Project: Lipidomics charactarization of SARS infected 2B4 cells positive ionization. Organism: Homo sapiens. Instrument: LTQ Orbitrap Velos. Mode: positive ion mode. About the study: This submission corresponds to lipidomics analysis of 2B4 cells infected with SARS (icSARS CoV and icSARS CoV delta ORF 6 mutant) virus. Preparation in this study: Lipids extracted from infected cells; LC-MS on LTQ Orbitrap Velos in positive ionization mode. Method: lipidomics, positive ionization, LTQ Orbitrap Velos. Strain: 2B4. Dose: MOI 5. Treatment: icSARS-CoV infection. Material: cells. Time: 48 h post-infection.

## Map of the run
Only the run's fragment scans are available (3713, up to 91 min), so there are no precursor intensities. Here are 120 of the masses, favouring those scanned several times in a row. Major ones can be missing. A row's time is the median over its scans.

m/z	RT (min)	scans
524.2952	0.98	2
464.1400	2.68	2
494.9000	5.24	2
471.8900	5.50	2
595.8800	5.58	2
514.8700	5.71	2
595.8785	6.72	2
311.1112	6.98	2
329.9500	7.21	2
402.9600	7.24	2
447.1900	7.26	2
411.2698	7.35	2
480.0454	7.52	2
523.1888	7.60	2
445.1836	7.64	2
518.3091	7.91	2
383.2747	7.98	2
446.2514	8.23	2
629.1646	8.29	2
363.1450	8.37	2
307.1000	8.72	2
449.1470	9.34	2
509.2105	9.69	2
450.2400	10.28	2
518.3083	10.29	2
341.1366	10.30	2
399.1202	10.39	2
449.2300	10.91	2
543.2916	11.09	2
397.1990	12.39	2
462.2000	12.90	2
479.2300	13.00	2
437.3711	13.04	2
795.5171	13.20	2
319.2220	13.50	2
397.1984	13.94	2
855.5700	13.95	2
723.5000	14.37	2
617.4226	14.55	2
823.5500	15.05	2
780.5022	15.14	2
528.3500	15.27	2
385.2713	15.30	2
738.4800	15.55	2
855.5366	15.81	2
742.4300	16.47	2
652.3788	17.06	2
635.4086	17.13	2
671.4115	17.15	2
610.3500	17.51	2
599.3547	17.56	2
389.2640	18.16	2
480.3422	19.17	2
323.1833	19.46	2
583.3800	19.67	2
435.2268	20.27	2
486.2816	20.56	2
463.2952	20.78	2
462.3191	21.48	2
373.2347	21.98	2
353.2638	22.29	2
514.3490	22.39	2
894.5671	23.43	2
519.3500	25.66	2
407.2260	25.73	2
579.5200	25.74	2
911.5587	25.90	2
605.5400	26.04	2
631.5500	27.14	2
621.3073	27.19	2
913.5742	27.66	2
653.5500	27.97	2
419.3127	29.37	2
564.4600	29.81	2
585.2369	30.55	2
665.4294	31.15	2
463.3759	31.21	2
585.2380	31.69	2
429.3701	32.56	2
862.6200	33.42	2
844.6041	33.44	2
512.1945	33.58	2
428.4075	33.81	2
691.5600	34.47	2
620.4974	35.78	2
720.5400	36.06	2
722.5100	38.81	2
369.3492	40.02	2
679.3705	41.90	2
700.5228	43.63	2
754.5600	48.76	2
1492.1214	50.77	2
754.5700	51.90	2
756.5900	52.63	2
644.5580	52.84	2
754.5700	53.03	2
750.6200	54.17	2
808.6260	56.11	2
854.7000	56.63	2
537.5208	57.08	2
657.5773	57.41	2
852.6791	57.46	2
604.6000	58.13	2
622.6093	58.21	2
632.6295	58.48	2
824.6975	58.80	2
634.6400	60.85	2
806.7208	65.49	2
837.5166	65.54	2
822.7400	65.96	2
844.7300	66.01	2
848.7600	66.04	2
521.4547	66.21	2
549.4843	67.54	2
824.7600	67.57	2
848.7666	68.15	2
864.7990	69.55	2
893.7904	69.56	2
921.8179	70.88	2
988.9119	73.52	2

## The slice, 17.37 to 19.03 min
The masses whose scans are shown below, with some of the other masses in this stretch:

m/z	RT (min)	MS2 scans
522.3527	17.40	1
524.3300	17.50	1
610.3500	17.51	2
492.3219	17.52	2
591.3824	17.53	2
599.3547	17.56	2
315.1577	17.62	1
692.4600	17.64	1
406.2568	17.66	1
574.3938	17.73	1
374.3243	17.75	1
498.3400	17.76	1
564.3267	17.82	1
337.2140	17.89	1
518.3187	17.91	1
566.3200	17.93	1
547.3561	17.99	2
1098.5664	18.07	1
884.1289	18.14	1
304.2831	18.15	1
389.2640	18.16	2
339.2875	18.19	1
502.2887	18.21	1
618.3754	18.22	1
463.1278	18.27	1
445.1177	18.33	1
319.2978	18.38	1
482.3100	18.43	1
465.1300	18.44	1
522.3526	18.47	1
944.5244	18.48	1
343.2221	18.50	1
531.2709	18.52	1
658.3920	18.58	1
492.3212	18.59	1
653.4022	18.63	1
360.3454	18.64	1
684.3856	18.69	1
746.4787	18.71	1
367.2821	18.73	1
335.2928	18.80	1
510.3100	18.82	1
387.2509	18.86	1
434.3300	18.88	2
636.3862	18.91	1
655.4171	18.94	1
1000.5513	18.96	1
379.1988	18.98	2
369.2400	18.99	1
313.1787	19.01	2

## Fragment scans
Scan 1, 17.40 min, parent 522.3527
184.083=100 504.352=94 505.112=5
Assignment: Best ion formula, uncertain: C26H53NO7P+. This scan alone may not settle the call.

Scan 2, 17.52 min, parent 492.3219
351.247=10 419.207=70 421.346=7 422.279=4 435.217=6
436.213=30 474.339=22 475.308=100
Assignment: Best ion formula, uncertain: C28H47NO4P+. This scan alone may not settle the call. Some main peaks are unassigned, so the spectrum may be mixed.

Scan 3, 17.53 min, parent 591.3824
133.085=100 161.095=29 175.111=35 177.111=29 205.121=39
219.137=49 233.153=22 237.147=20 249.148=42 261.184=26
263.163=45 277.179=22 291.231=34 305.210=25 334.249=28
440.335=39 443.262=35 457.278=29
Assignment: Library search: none. Candidate ion formulas, none certain: C29H55N2O10+ 0.44; C32H56NaO8+ 0.11. Fragments with one fitting formula: 133.085 C6H13O3+. Commonly read as 133.085 (polyethylene glycol unit), though other structures fit.

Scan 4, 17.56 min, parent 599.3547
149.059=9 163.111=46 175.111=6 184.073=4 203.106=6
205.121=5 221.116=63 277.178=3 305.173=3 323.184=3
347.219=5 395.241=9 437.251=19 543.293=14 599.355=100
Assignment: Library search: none. Candidate ion formulas, none certain: C35H51O8+ 0.81. If right, neutral C35H50O8, [M+H]+. If C35H51O8+: assigned product ions: 543.293 C31H43O8+, 437.251 C24H37O7+, 395.241 C22H35O6+, 347.219 C21H31O4+, 323.184 C18H27O5+, 305.173 C18H25O4+, 277.178 C17H25O3+, 221.116 C13H17O3+, 205.121 C13H17O2+, 203.106 C13H15O2+, 175.111 C12H15O+, 163.111 C11H15O+, 149.059 C9H9O2+. Losses from the precursor: C4H8 to 543.293.

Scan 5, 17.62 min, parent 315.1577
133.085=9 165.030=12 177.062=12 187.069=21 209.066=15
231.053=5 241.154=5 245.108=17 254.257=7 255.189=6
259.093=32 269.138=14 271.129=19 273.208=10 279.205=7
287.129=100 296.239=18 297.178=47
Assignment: Best ion formula, uncertain: C19H23O4+. This scan alone may not settle the call.

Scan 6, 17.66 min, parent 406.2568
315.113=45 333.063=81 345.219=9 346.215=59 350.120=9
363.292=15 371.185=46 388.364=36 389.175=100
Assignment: Best ion formula, uncertain: C23H36NO5+. This scan alone may not settle the call. Some main peaks are unassigned, so the spectrum may be mixed.

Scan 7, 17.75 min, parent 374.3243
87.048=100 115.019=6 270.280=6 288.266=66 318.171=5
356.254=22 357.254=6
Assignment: Best ion formula, uncertain: C21H44NO4+. This scan alone may not settle the call. Some main peaks are unassigned, so the spectrum may be mixed.

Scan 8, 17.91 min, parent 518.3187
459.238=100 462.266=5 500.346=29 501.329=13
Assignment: Best ion formula, uncertain: C24H50NNaO7P+.

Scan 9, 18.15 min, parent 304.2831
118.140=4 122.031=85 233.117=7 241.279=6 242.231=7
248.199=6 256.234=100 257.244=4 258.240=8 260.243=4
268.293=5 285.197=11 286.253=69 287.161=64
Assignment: Best ion formula, uncertain: C17H38NO3+. This scan alone may not settle the call. Some main peaks are unassigned, so the spectrum may be mixed.

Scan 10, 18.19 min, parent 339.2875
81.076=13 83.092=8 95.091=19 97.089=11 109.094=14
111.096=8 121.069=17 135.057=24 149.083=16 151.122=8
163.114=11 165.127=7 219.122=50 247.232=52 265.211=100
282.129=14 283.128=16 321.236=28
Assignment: Best ion formula, uncertain: C21H39O3+. This scan alone may not settle the call. Some main peaks are unassigned, so the spectrum may be mixed.

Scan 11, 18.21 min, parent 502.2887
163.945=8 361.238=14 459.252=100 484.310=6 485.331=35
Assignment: Best ion formula, uncertain: C23H46NNaO7P+.

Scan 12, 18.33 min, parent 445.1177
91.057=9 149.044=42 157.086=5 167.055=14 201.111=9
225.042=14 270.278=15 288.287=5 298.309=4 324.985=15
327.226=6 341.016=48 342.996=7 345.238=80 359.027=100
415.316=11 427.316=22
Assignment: Reads as siloxane background ion. Estimated probability 0.95.

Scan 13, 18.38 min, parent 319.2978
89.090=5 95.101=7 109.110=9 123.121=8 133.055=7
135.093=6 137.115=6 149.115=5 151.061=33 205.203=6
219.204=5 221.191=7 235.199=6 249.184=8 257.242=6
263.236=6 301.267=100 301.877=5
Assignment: Ion formula C22H39O+; adduct and structure open. This scan alone may not settle the call. Some main peaks are unassigned, so the spectrum may be mixed.

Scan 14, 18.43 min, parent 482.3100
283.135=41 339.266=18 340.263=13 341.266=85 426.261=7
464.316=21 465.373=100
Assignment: Best ion formula, uncertain: C26H44NO7+. Some main peaks are unassigned, so the spectrum may be mixed.

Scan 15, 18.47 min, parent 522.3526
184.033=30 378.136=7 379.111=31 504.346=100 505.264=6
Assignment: Ion formula C26H53NO7P+; adduct and structure open. This scan alone may not settle the call.

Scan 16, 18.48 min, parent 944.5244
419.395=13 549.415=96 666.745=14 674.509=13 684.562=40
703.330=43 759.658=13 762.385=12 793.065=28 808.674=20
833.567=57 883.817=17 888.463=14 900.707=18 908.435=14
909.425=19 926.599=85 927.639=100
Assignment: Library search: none. No formula scored well. Losses from the precursor: C4H8 to 888.463.

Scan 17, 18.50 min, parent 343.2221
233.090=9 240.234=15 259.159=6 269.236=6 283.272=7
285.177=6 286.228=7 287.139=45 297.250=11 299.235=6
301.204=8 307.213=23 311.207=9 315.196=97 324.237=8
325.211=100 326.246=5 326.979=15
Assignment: Best ion formula, uncertain: C20H32NaO3+.

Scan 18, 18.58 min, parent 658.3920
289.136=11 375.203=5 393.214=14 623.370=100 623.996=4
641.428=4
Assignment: Ion formula C37H56NO9+; adduct and structure open. This scan alone may not settle the call. Some main peaks are unassigned, so the spectrum may be mixed.

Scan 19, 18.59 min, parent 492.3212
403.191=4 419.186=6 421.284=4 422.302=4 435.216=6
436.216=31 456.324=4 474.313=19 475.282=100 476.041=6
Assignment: Best ion formula, uncertain: C28H47NO4P+. Another ion of the same compound would help confirm this.

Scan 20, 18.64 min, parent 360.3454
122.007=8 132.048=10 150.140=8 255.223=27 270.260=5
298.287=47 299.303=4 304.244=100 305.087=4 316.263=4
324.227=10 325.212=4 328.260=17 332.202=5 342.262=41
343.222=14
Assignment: Best ion formula, uncertain: C21H46NO3+.

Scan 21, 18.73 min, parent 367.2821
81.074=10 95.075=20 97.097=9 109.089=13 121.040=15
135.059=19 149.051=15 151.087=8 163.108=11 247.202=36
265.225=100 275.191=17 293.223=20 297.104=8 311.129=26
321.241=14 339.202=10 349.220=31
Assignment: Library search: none. No formula scored well. Losses from the precursor: C2H6O to 321.241.

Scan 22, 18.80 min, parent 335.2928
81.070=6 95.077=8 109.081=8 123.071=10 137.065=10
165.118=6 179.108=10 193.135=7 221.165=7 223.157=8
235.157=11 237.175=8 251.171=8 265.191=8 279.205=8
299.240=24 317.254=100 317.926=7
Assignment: Ion formula C22H39O2+; adduct and structure open. This scan alone may not settle the call. Some main peaks are unassigned, so the spectrum may be mixed.

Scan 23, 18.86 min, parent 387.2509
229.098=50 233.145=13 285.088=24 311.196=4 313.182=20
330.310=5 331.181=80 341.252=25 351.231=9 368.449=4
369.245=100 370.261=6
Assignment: Best ion formula, uncertain: C24H35O4+. Some main peaks are unassigned, so the spectrum may be mixed.

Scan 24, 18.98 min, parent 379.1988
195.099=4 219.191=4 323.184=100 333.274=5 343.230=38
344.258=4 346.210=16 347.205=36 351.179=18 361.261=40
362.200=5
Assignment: Best ion formula, uncertain: C20H33ClNaO3+. Another ion of the same compound would help confirm this. Some main peaks are unassigned, so the spectrum may be mixed.

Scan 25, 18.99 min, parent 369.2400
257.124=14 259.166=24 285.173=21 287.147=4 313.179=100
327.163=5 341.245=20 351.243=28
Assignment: Ion formula C24H33O3+; adduct and structure open. This scan alone may not settle the call. Estimated probability 0.93.
Assigned peaks:
- m/z 341.245 C23H33O2+
- m/z 313.179 C20H25O3+

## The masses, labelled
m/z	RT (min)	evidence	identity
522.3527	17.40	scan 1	tentatively C26H53NO7P+
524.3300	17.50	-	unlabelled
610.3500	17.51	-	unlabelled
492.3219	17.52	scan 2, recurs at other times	tentatively C28H47NO4P+ (the spectrum may be mixed) (perhaps background, or a peak's tail)
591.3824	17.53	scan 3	unlabelled
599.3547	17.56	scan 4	unlabelled
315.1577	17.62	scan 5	tentatively C19H23O4+
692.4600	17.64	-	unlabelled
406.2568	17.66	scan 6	tentatively C23H36NO5+ (the spectrum may be mixed)
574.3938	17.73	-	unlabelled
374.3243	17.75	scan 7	tentatively C21H44NO4+ (the spectrum may be mixed)
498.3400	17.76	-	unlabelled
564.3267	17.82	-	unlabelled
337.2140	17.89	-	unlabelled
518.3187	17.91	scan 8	tentatively C24H50NNaO7P+
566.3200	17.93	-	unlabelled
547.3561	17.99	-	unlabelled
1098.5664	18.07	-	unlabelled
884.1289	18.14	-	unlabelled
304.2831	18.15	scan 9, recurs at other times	tentatively C17H38NO3+ (the spectrum may be mixed) (perhaps background, or a peak's tail)
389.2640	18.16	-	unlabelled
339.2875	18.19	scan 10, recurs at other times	tentatively C21H39O3+ (the spectrum may be mixed) (perhaps background, or a peak's tail)
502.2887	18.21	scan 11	tentatively C23H46NNaO7P+
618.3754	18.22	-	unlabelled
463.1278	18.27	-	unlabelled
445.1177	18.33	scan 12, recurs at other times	probably a siloxane background ion (perhaps background, or a peak's tail)
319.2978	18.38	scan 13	probably C22H39O+ (the spectrum may be mixed)
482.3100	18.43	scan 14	tentatively C26H44NO7+ (the spectrum may be mixed)
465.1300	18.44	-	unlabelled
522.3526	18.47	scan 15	probably C26H53NO7P+
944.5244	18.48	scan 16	unlabelled
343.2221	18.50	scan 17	tentatively C20H32NaO3+
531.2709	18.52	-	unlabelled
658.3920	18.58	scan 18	probably C37H56NO9+ (the spectrum may be mixed)
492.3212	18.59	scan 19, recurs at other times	tentatively C28H47NO4P+ (perhaps background, or a peak's tail)
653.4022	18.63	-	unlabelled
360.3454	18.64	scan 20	tentatively C21H46NO3+
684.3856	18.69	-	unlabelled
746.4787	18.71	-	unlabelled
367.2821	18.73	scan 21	unlabelled
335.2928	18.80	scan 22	probably C22H39O2+ (the spectrum may be mixed)
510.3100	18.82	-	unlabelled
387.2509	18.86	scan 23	tentatively C24H35O4+ (the spectrum may be mixed)
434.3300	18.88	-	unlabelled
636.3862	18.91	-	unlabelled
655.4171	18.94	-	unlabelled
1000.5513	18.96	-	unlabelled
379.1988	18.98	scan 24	tentatively C20H33ClNaO3+ (the spectrum may be mixed)
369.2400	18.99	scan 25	probably C24H33O3+
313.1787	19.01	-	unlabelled